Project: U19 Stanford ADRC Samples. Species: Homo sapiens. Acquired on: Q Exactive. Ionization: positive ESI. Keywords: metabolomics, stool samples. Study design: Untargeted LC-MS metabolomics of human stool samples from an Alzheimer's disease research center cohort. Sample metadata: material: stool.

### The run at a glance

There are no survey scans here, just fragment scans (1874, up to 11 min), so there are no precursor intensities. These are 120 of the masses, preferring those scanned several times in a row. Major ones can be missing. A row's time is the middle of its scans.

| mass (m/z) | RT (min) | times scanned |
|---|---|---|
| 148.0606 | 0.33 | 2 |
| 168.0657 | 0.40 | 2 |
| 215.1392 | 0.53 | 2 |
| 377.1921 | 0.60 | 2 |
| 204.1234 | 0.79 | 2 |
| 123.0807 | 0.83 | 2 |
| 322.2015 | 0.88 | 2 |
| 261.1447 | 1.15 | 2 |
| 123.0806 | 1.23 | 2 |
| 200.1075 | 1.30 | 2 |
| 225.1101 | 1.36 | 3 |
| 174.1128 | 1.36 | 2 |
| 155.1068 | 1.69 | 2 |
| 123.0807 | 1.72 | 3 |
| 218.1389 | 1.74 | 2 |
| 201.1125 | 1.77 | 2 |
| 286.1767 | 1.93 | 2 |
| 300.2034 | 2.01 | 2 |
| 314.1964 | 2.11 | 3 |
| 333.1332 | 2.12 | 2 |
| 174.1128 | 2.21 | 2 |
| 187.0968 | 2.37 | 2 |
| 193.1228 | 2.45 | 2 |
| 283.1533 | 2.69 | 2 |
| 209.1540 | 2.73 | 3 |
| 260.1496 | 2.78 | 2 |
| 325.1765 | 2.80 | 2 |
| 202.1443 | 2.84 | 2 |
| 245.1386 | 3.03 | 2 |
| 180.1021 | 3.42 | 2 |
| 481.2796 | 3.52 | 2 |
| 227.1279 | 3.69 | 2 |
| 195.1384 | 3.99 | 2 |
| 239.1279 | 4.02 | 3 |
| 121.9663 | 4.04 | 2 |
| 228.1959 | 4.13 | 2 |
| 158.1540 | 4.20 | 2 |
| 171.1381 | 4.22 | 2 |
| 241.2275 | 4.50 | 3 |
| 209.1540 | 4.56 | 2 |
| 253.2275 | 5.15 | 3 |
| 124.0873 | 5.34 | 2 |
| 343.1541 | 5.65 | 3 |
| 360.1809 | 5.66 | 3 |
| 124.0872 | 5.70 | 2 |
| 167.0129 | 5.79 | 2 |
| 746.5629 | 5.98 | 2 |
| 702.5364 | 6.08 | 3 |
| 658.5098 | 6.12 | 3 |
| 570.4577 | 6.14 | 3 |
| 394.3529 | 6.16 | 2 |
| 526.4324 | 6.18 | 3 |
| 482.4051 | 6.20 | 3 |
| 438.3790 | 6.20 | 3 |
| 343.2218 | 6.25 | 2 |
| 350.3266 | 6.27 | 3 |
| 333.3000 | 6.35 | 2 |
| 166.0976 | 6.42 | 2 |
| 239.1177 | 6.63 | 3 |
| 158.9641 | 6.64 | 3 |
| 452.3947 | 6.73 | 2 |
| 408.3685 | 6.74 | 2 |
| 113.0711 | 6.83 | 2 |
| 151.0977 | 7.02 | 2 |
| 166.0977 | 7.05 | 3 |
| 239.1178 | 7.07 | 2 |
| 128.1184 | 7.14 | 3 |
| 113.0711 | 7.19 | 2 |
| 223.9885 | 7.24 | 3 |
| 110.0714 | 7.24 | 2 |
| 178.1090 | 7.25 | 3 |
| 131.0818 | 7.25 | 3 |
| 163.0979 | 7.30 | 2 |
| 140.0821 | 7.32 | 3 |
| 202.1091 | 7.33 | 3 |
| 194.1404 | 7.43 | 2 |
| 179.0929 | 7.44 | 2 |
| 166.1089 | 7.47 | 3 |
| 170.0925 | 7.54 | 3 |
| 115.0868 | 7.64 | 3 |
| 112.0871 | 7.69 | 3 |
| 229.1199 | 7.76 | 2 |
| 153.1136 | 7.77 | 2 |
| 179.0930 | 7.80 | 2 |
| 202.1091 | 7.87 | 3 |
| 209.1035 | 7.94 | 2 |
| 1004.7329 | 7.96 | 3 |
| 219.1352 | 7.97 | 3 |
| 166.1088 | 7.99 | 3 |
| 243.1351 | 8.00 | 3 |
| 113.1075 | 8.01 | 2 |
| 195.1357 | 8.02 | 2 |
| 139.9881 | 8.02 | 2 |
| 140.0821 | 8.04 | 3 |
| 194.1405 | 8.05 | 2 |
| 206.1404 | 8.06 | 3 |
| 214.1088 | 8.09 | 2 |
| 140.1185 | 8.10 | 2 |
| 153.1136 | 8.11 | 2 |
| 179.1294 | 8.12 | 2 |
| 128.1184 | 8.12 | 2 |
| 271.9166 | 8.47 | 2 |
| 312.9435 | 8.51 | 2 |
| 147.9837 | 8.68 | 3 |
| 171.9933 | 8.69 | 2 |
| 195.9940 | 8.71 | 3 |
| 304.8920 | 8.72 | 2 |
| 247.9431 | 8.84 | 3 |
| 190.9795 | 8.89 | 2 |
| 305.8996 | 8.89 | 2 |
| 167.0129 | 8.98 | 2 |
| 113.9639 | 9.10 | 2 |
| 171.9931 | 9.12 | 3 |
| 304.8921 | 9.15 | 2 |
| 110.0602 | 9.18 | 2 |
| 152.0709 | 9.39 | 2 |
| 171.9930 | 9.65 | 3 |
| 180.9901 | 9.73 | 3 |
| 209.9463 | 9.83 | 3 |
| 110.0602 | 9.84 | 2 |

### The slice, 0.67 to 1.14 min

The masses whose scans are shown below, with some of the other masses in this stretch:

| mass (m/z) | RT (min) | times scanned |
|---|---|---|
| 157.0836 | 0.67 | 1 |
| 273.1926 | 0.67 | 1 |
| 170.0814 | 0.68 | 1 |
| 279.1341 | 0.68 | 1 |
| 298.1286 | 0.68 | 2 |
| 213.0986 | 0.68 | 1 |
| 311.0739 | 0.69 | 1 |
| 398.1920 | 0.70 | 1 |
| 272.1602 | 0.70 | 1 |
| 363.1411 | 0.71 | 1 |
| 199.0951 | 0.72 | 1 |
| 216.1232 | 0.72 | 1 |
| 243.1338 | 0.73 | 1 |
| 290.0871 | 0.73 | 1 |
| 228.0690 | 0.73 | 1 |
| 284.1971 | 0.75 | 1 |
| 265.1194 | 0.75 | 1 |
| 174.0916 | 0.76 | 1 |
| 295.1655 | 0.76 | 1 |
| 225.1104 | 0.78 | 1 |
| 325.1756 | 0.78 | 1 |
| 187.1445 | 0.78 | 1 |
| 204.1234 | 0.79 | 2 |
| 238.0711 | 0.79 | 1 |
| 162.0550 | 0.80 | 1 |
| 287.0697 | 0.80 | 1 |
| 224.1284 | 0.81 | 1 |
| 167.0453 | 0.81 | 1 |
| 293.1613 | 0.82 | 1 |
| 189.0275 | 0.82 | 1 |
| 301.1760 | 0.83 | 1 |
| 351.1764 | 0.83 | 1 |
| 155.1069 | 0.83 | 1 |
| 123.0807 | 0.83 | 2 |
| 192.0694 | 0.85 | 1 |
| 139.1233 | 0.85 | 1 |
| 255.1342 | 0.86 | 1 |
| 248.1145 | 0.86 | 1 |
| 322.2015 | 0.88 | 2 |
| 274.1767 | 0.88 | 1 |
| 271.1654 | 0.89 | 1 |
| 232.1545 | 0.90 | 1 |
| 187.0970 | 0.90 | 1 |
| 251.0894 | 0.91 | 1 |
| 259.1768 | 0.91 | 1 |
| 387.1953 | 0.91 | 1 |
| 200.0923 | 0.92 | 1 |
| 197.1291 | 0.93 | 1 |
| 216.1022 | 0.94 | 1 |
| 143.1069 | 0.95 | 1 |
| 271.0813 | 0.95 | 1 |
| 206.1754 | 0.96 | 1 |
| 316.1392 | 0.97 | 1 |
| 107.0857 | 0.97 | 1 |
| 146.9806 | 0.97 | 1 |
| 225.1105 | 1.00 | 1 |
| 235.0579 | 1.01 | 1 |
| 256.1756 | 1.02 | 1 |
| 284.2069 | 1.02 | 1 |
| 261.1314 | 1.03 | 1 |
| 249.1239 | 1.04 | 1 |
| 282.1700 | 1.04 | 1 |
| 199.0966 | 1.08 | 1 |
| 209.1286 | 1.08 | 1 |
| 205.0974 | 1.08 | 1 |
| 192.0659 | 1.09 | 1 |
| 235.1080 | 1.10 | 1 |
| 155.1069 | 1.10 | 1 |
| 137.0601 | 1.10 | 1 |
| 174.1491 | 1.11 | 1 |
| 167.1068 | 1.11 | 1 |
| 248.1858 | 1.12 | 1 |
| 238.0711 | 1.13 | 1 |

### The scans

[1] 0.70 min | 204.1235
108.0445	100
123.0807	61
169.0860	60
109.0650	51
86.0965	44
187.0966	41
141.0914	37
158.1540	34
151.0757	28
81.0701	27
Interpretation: The ion is C9H18NO4+.
Fragment ions:
- 81.0701 C6H9+
- 86.0965 C5H12N+
- 108.0445 C6H6NO+
- 109.0650 C7H9O+
- 123.0807 C8H11O+
- 141.0914 C8H13O2+ (CH5NO2 lost)
- 151.0757 C9H11O2+ (2 H2O + NH3 lost)
- 169.0860 C9H13O3+ (H2O + NH3 lost)
- 187.0966 C9H15O4+ (NH3 lost)

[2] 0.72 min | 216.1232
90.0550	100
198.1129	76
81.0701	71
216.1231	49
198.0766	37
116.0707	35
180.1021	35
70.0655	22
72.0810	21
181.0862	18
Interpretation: The ion is C10H18NO4+.
Fragment ions:
- 70.0655 C4H8N+
- 72.0810 C4H10N+
- 81.0701 C6H9+
- 90.0550 C3H8NO2+
- 116.0707 C5H10NO2+
- 180.1021 C10H14NO2+ (2 H2O lost)
- 181.0862 C10H13O3+ (H2O + NH3 lost)
- 198.1129 C10H16NO3+ (H2O lost)
- 216.1231 precursor

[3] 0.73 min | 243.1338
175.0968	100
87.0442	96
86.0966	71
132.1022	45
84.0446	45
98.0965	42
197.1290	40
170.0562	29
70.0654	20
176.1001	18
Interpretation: The ion is C11H19N2O4+.
Fragment ions:
- 70.0654 C4H8N+
- 84.0446 C4H6NO+
- 86.0966 C5H12N+
- 87.0442 C4H7O2+
- 98.0965 C6H12N+
- 132.1022 C6H14NO2+
- 175.0968 C8H15O4+ (C3H4N2 lost)
- 197.1290 C10H17N2O2+ (CH2O2 lost)

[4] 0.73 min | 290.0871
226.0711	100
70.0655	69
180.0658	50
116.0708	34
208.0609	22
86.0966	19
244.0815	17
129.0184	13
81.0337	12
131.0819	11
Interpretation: The ion is C11H16NO8+. Likely class: Carboxylic acids and derivatives.
Fragment ions:
- 70.0655 C4H8N+
- 81.0337 C5H5O+
- 86.0966 C5H12N+
- 116.0708 C5H10NO2+
- 129.0184 C5H5O4+
- 180.0658 C9H10NO3+
- 208.0609 C10H10NO4+
- 226.0711 C10H12NO5+ (CH2O2 + H2O lost)
- 244.0815 C10H14NO6+ (CH2O2 lost)

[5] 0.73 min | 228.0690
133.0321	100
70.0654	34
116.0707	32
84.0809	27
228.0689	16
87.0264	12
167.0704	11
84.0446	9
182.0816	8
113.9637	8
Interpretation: Ion formula probably C10H14NO3S+.
Fragment ions:
- 70.0654 C4H8N+
- 84.0446 C4H6NO+
- 84.0809 C5H10N+
- 87.0264 C4H7S+
- 113.9637 C3NO2S+
- 116.0707 C5H10NO2+
- 133.0321 C5H9O2S+ (C5H5NO lost)
- 167.0704 C9H11O3+ (CH3NS lost)
- 182.0816 C9H12NO3+ (CH2S lost)
- 228.0689 precursor

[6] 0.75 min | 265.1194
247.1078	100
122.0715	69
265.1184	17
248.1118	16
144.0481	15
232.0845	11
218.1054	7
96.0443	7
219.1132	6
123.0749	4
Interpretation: The ion is C13H17N2O4+.
Fragment ions:
- 96.0443 C5H6NO+
- 219.1132 C12H15N2O2+ (CH2O2 lost)
- 232.0845 C12H12N2O3+•
- 247.1078 C13H15N2O3+ (H2O lost)
- 265.1184 precursor

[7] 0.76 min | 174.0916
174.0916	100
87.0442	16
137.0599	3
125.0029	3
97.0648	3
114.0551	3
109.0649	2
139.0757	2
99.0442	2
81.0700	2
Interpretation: The ion is C11H12NO+. This scan alone may not settle the call.

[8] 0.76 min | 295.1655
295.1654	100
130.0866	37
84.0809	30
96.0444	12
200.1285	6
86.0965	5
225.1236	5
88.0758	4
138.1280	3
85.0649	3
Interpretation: The ion is C15H23N2O4+. Likely class: Carboxylic acids and derivatives.
Fragment ions:
- 84.0809 C5H10N+
- 85.0649 C5H9O+
- 86.0965 C5H12N+
- 88.0758 C4H10NO+
- 96.0444 C5H6NO+
- 130.0866 C6H12NO2+
- 138.1280 C9H16N+
- 200.1285 C10H18NO3+ (C5H5NO lost)
- 225.1236 C11H17N2O3+ (C4H6O lost)
- 295.1654 precursor

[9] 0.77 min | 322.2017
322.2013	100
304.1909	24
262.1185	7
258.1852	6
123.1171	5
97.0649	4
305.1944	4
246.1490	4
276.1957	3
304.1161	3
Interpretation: Ion C18H28NO4+, likely [M+H]+ of C18H27NO4; structure open.
Fragment ions:
- 97.0649 C6H9O+
- 123.1171 C9H15+
- 246.1490 C15H20NO2+ (C3H8O2 lost)
- 258.1852 C17H24NO+ (CH2O2 + H2O lost)
- 276.1957 C17H26NO2+ (CH2O2 lost)
- 304.1909 C18H26NO3+ (H2O lost)
- 322.2013 precursor

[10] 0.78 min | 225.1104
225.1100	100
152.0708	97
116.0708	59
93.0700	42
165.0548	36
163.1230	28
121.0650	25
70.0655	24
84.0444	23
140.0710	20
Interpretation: Fragments with one fitting formula: 152.0708 C8H10NO2+, 121.0650 C8H9O+, 116.0708 C5H10NO2+, 93.0700 C7H9+, 70.0655 C4H8N+.

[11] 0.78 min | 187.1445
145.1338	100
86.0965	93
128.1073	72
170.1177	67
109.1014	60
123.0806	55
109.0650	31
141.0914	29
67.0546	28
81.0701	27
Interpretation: Ion C9H19N2O2+, likely [M+NH4]+ of C9H15NO2; structure open.
Fragment ions:
- 67.0546 C5H7+
- 81.0701 C6H9+
- 86.0965 C5H12N+
- 109.0650 C7H9O+
- 109.1014 C8H13+ (CH6N2O2 lost)
- 123.0806 C8H11O+
- 128.1073 C7H14NO+ (C2H5NO lost)
- 141.0914 C8H13O2+ (CH6N2 lost)
- 145.1338 C7H17N2O+ (C2H2O lost)
- 170.1177 C9H16NO2+ (NH3 lost)

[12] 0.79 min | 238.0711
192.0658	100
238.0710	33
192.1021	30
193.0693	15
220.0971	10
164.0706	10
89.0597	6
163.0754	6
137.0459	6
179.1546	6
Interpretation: Ion C11H12NO5+, likely [M+H]+ of C11H11NO5; structure open.
Fragment ions:
- 163.0754 C10H11O2+ (CHNO3 lost)
- 164.0706 C9H10NO2+ (C2H2O3 lost)
- 192.0658 C10H10NO3+ (CH2O2 lost)
- 238.0710 precursor

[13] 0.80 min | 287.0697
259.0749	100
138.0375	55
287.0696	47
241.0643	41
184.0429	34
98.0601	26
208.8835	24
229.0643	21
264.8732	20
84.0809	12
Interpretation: Ion C11H15N2O5S+, likely [M+H]+ of C11H14N2O5S; structure open.
Fragment ions:
- 84.0809 C5H10N+
- 98.0601 C5H8NO+
- 138.0375 C7H8NS+
- 184.0429 C8H10NO2S+
- 229.0643 C9H13N2O3S+ (C2H2O2 lost)
- 241.0643 C10H13N2O3S+ (CH2O2 lost)
- 259.0749 C10H15N2O4S+ (CO lost)
- 287.0696 precursor

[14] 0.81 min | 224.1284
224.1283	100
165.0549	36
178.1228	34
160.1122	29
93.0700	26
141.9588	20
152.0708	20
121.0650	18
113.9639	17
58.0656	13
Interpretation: The ion is C12H18NO3+. Likely class: Carboxylic acids and derivatives.
Fragment ions:
- 58.0656 C3H8N+
- 93.0700 C7H9+
- 121.0650 C8H9O+
- 152.0708 C8H10NO2+ (C4H8O lost)
- 160.1122 C11H14N+ (CH2O2 + H2O lost)
- 165.0549 C9H9O3+ (C3H9N lost)
- 178.1228 C11H16NO+ (CH2O2 lost)
- 224.1283 precursor

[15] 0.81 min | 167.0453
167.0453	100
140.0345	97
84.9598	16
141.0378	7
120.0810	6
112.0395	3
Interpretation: Ion C7H7N2O3+, likely [M+H]+ of C7H6N2O3; structure open. Likely class: Pyridines and derivatives.
Possible structures for C7H6N2O3 [M+H]+ (probability):
- 6-carbamoylpyridine-2-carboxylic acid, NC(=O)c1cccc(C(=O)O)n1: 12%
- 2-carbamoylpyridine-4-carboxylic acid, NC(=O)c1cc(C(=O)O)ccn1: 8%
- none of these: 80%
Fragment ions:
- 140.0345 C6H6NO3+ (HCN lost)
- 167.0453 precursor

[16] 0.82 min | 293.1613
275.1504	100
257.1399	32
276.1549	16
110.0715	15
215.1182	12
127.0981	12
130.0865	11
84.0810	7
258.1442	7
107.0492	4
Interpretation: Formula C14H20N4O3 ([M+H]+), rings plus double bonds: 7. No structure assigned.
Fragment ions:
- 84.0810 C5H10N+
- 107.0492 C7H7O+
- 110.0715 C5H8N3+
- 127.0981 C5H11N4+
- 130.0865 C6H12NO2+
- 215.1182 C13H15N2O+ (CH6N2O2 lost)
- 257.1399 C14H17N4O+ (2 H2O lost)
- 275.1504 C14H19N4O2+ (H2O lost)

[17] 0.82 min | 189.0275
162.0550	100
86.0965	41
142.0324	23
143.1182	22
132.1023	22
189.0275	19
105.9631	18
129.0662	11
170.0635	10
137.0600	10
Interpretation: Comes out with scan 15, and together they fit one molecule, C7H6N2O3, as [M+H]+ there and [M+Na]+ here. The ion is then C7H6N2NaO3+.

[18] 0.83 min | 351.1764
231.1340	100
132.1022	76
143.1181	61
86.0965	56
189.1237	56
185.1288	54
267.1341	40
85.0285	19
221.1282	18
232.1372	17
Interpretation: Ion C14H27N2O8+, likely [M+H]+ of C14H26N2O8; structure open. Likely class: Carboxylic acids and derivatives.
Fragment ions:
- 85.0285 C4H5O2+
- 86.0965 C5H12N+
- 132.1022 C6H14NO2+
- 143.1181 C7H15N2O+
- 185.1288 C9H17N2O2+
- 189.1237 C8H17N2O3+
- 221.1282 C12H17N2O2+
- 231.1340 C10H19N2O4+
- 267.1341 C13H19N2O4+

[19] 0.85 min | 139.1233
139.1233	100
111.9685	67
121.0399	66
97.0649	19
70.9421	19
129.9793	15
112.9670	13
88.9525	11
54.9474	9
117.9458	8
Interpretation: Ion formula probably C8H15N2+. This spectrum alone may not be enough to confirm it. Much of the strong signal is not assigned to this ion.

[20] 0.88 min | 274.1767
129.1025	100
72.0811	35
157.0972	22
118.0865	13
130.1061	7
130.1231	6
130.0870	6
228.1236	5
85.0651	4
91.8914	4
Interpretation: Ion C12H24N3O4+, likely [M+H]+ of C12H23N3O4; structure open.
Possible structures for C12H23N3O4 [M+H]+ (probability):
- Gly-Val-Val, CC(C)C(NC(=O)C(NC(=O)CN)C(C)C)C(=O)O: 45%
- Val-Gly-Val, CC(C)C(N)C(=O)NCC(=O)NC(C(=O)O)C(C)C: 5%
- none of these: 50%
Fragment ions:
- 72.0811 C4H10N+
- 118.0865 C5H12NO2+
- 129.1025 C6H13N2O+
- 130.0870 C6H12NO2+
- 130.1231 C7H16NO+
- 157.0972 C7H13N2O2+
- 228.1236 C11H18NO4+ (CH6N2 lost)

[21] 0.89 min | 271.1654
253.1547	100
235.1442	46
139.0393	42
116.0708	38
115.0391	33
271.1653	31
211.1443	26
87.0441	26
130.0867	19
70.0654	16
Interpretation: Ion C13H23N2O4+, likely [M+H]+ of C13H22N2O4; structure open.
Fragment ions:
- 70.0654 C4H8N+
- 87.0441 C4H7O2+
- 115.0391 C5H7O3+
- 116.0708 C5H10NO2+
- 130.0867 C6H12NO2+
- 139.0393 C7H7O3+
- 211.1443 C11H19N2O2+ (C2H4O2 lost)
- 235.1442 C13H19N2O2+ (2 H2O lost)
- 253.1547 C13H21N2O3+ (H2O lost)
- 271.1653 precursor

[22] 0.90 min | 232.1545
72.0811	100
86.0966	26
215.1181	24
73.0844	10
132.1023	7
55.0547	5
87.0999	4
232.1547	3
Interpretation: The ion is C11H22NO4+. Likely class: Carboxylic acids and derivatives.
Fragment ions:
- 55.0547 C4H7+
- 72.0811 C4H10N+
- 86.0966 C5H12N+
- 132.1023 C6H14NO2+
- 232.1547 precursor

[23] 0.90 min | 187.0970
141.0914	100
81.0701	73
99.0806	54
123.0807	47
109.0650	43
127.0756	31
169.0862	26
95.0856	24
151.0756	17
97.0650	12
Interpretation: The ion is C9H15O4+.
Fragment ions:
- 81.0701 C6H9+
- 95.0856 C7H11+ (C2H4O4 lost)
- 97.0650 C6H9O+ (C3H6O3 lost)
- 99.0806 C6H11O+ (C3H4O3 lost)
- 109.0650 C7H9O+ (C2H6O3 lost)
- 123.0807 C8H11O+ (CH2O2 + H2O lost)
- 127.0756 C7H11O2+ (C2H4O2 lost)
- 141.0914 C8H13O2+ (CH2O2 lost)
- 151.0756 C9H11O2+ (2 H2O lost)
- 169.0862 C9H13O3+ (H2O lost)

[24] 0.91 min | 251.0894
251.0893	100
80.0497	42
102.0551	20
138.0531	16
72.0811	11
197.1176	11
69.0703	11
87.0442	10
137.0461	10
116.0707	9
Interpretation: Fragments with one fitting formula: 137.0461 C5H5N4O+, 116.0707 C5H10NO2+, 102.0551 C4H8NO2+, 87.0442 C4H7O2+, 80.0497 C5H6N+, 72.0811 C4H10N+, 69.0703 C5H9+.

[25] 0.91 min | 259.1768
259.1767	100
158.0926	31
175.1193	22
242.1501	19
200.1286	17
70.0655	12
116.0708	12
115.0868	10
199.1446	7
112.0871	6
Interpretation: [M+H]+, C11H22N4O3, CCCCC(=O)NC(CCCNC(=N)N)C(=O)O, Arg-C5:0 [level 2].
Fragment ions:
- 70.0655 C4H8N+
- 112.0871 C5H10N3+
- 115.0868 C5H11N2O+
- 116.0708 C5H10NO2+
- 158.0926 C6H12N3O2+
- 175.1193 C6H15N4O2+ (C5H8O lost)
- 199.1446 C10H19N2O2+ (CH4N2O lost)
- 200.1286 C10H18NO3+ (CH5N3 lost)
- 242.1501 C11H20N3O3+ (NH3 lost)
- 259.1767 precursor

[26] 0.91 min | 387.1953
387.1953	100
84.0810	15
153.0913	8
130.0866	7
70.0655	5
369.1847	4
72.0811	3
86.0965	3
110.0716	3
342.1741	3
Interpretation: Ranked ion formulas (unconfirmed): C18H31N2O5S+ 0.61. If right, neutral C18H30N2O5S, [M+H]+. If C18H31N2O5S+: fragments: 369.1847 C18H29N2O4S+, 342.1741 C17H28NO4S+, 153.0913 C9H13O2+, 130.0866 C6H12NO2+, 86.0965 C5H12N+, 84.0810 C5H10N+, 72.0811 C4H10N+, 70.0655 C4H8N+. Mass differences fit H2O to 369.1847, CH3NO to 342.1741.

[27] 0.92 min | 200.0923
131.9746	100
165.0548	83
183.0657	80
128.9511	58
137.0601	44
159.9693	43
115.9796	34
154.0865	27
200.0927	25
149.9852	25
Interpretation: Ion formula probably C9H14NO4+.
Fragment ions:
- 137.0601 C8H9O2+ (CH5NO2 lost)
- 154.0865 C8H12NO2+ (CH2O2 lost)
- 165.0548 C9H9O3+ (H2O + NH3 lost)
- 183.0657 C9H11O4+ (NH3 lost)
- 200.0927 precursor

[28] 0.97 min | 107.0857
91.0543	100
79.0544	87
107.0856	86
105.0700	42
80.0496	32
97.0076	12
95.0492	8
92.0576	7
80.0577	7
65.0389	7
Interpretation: The ion is C8H11+.
Possible structures for C8H12O [M+H-H2O]+ (probability):
- 2,5-dimethylcyclohexa-2,4-dien-1-ol, CC1=CC=C(C)C(O)C1: 7%
- 1,5-dimethylcyclohexa-2,4-dien-1-ol, CC1=CC=CC(C)(O)C1: 6%
- 1,4-dimethylcyclohexa-2,4-dien-1-ol, CC1=CCC(C)(O)C=C1: 5%
- none of these: 82%
Fragment ions:
- 65.0389 C5H5+ (C3H6 lost)
- 79.0544 C6H7+ (C2H4 lost)
- 91.0543 C7H7+ (CH4 lost)
- 107.0856 precursor

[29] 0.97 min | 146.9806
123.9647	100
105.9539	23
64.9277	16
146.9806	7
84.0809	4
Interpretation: Likely inorganic or metal-containing ion. This scan alone may not settle the call.

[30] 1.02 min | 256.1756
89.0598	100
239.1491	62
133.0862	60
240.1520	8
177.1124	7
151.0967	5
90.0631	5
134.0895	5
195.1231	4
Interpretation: pentaethylene glycol, OCCOCCOCCOCCOCCO; C10H22O6, [M+NH4]+. No standard was run. Likely class: Organooxygen compounds.
Possible structures for C10H22O6 [M+NH4]+ (probability):
- pentaethylene glycol, OCCOCCOCCOCCOCCO: 91%
- none of these: 9%
Fragment ions:
- 89.0598 C4H9O2+
- 133.0862 C6H13O3+
- 151.0967 C6H15O4+
- 177.1124 C8H17O4+
- 239.1491 C10H23O6+ (NH3 lost)

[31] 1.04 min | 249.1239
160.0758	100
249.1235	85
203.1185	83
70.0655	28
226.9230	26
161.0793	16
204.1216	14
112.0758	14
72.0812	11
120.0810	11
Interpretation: Tentatively CC(NCCc1c[nH]c2ccc(O)cc12)C(=O)O (C13H16N2O3, [M+H]+).
Possible structures for C13H16N2O3 [M+H]+ (probability):
- CC(NCCc1c[nH]c2ccc(O)cc12)C(=O)O: 58%
- CC(O)C(=O)NCCc1c[nH]c2ccc(O)cc12 (in silico): 5%
- none of these: 37%
Fragment ions:
- 70.0655 C4H8N+
- 72.0812 C4H10N+
- 112.0758 C6H10NO+
- 120.0810 C8H10N+
- 160.0758 C10H10NO+ (C3H7NO2 lost)
- 203.1185 C12H15N2O+ (CH2O2 lost)
- 249.1235 precursor

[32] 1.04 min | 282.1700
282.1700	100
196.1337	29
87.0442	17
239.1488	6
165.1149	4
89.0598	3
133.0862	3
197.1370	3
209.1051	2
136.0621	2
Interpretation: The ion is C15H24NO4+.
Fragment ions:
- 87.0442 C4H7O2+
- 165.1149 C10H15NO+•
- 196.1337 C11H18NO2+ (C4H6O2 lost)
- 282.1700 precursor

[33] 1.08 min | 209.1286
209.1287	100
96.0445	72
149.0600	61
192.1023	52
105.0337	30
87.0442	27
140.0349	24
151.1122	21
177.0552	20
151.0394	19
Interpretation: Ion formula probably C11H17N2O2+.
Fragment ions:
- 87.0442 C4H7O2+
- 96.0445 C5H6NO+
- 105.0337 C7H5O+
- 149.0600 C9H9O2+ (C2H8N2 lost)
- 151.1122 C10H15O+ (CH2N2O lost)
- 192.1023 C11H14NO2+ (NH3 lost)
- 209.1287 precursor

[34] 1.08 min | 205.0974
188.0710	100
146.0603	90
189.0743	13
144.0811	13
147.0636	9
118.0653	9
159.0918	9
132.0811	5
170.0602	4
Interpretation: C11H12N2O2, seen as [M+H]+. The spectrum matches Tryptophan, NC(Cc1c[nH]c2ccccc12)C(=O)O (MSI level 2). Ambiguous: O=C(O)CNCc1c[nH]c2ccccc12 fits too. Class: Organoheterocyclic compounds / Indoles and derivatives.
Fragment ions:
- 118.0653 C8H8N+ (C3H5NO2 lost)
- 132.0811 C9H10N+ (C2H3NO2 lost)
- 144.0811 C10H10N+ (CH3NO2 lost)
- 146.0603 C9H8NO+ (C2H5NO lost)
- 159.0918 C10H11N2+ (CH2O2 lost)
- 170.0602 C11H8NO+ (H2O + NH3 lost)
- 188.0710 C11H10NO2+ (NH3 lost)

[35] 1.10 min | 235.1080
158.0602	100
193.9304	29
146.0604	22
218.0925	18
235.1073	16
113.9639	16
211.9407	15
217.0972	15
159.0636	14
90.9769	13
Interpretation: Ion C12H15N2O3+, likely [M+H]+ of C12H14N2O3; structure open. This scan alone may not settle the call.
Fragment ions:
- 146.0604 C9H8NO+ (C3H7NO2 lost)
- 158.0602 C10H8NO+ (C2H7NO2 lost)
- 217.0972 C12H13N2O2+ (H2O lost)
- 235.1073 precursor

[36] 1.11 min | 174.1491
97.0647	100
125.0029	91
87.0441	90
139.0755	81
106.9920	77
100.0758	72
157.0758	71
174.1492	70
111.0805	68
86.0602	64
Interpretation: The ion is C9H20NO2+.

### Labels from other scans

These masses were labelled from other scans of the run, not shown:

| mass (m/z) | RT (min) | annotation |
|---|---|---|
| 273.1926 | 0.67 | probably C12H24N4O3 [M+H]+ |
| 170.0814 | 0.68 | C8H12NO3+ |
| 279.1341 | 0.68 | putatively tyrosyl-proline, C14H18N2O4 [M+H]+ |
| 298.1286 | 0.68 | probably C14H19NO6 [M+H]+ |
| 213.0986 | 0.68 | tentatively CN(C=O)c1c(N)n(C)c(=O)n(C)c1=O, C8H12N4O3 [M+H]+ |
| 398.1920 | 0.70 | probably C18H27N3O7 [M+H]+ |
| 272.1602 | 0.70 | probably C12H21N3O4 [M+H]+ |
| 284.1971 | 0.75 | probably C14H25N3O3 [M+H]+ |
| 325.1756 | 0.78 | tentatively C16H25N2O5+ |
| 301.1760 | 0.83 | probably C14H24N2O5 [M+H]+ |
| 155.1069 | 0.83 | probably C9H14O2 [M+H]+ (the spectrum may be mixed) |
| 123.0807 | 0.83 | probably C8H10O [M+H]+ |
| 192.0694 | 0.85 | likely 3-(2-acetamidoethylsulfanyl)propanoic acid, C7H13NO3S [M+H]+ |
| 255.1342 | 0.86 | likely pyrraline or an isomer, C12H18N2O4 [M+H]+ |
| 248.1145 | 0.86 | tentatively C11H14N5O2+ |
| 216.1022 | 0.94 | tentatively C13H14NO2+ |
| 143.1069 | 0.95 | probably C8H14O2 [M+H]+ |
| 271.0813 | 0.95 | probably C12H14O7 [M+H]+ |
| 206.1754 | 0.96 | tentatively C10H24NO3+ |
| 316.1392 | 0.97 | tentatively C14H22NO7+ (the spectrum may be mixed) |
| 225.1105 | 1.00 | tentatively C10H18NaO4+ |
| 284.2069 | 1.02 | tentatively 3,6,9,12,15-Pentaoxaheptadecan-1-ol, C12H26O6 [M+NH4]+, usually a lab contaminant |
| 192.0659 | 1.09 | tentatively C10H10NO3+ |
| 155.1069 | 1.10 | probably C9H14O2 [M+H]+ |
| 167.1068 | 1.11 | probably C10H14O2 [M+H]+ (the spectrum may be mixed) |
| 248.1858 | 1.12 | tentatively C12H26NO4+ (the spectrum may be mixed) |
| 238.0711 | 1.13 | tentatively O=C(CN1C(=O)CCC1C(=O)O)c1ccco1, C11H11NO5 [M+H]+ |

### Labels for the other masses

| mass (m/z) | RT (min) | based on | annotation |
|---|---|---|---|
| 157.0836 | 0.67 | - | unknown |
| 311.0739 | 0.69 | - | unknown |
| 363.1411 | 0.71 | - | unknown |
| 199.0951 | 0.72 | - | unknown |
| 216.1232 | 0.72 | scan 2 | C10H18NO4+ |
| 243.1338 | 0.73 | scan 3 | C11H19N2O4+ |
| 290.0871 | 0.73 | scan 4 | C11H16NO8+ |
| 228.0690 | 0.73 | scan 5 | tentatively C10H14NO3S+ |
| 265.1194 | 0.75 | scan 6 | C13H17N2O4+ |
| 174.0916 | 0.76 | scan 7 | probably C11H12NO+ |
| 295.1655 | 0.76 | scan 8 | C15H23N2O4+ |
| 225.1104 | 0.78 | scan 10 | unknown |
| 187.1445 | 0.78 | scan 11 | probably C9H15NO2 [M+NH4]+ |
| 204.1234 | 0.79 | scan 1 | C9H18NO4+ |
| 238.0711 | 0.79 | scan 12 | probably C11H11NO5 [M+H]+ |
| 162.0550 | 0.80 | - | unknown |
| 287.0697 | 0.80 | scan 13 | probably C11H14N2O5S [M+H]+ |
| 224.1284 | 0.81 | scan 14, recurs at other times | C12H18NO3+ (perhaps background, or a peak's tail) |
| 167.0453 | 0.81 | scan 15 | probably C7H6N2O3 [M+H]+ |
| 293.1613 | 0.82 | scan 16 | probably C14H20N4O3 [M+H]+ |
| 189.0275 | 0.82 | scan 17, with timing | probably [M+Na]+ of the molecule that gives 167.0453 (C7H6N2O3) |
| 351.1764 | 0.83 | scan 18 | probably C14H26N2O8 [M+H]+ |
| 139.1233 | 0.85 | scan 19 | tentatively C8H15N2+ (the spectrum may be mixed) |
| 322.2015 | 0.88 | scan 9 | probably C18H27NO4 [M+H]+ |
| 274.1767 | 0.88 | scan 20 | probably C12H23N3O4 [M+H]+ |
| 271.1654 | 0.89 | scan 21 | probably C13H22N2O4 [M+H]+ |
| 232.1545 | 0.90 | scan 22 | C11H22NO4+ |
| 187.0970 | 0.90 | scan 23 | C9H15O4+ |
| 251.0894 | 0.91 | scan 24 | unknown |
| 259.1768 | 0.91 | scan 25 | putatively Arg-C5:0, C11H22N4O3 [M+H]+ |
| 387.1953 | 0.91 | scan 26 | unknown |
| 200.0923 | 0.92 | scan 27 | tentatively C9H14NO4+ |
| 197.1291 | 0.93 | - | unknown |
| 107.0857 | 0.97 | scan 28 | C8H11+ |
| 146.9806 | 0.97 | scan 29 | probably an inorganic or metal-containing ion |
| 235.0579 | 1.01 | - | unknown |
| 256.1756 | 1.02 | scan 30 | pentaethylene glycol, C10H22O6 [M+NH4]+, usually a lab contaminant |
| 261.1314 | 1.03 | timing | probably [M+Na]+ of the molecule that gives 256.1756 (pentaethylene glycol), usually a lab contaminant |
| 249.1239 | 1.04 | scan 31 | tentatively CC(NCCc1c[nH]c2ccc(O)cc12)C(=O)O, C13H16N2O3 [M+H]+ |
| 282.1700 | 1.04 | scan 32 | C15H24NO4+ |
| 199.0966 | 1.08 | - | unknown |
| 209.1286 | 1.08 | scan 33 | tentatively C11H17N2O2+ |
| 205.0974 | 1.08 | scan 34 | putatively Tryptophan or an isomer, C11H12N2O2 [M+H]+ |
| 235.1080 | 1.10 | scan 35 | probably C12H14N2O3 [M+H]+ |
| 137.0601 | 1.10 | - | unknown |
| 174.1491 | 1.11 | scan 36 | probably C9H20NO2+ |

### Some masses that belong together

- At 0.81 min, 2 masses probably come from one molecule, C7H6N2O3: 167.0453 [M+H]+ and 189.0275 [M+Na]+.
- At 1.02 min, 2 masses probably come from one molecule, pentaethylene glycol (C10H22O6), usually a lab contaminant: 256.1756 [M+NH4]+ and 261.1314 [M+Na]+.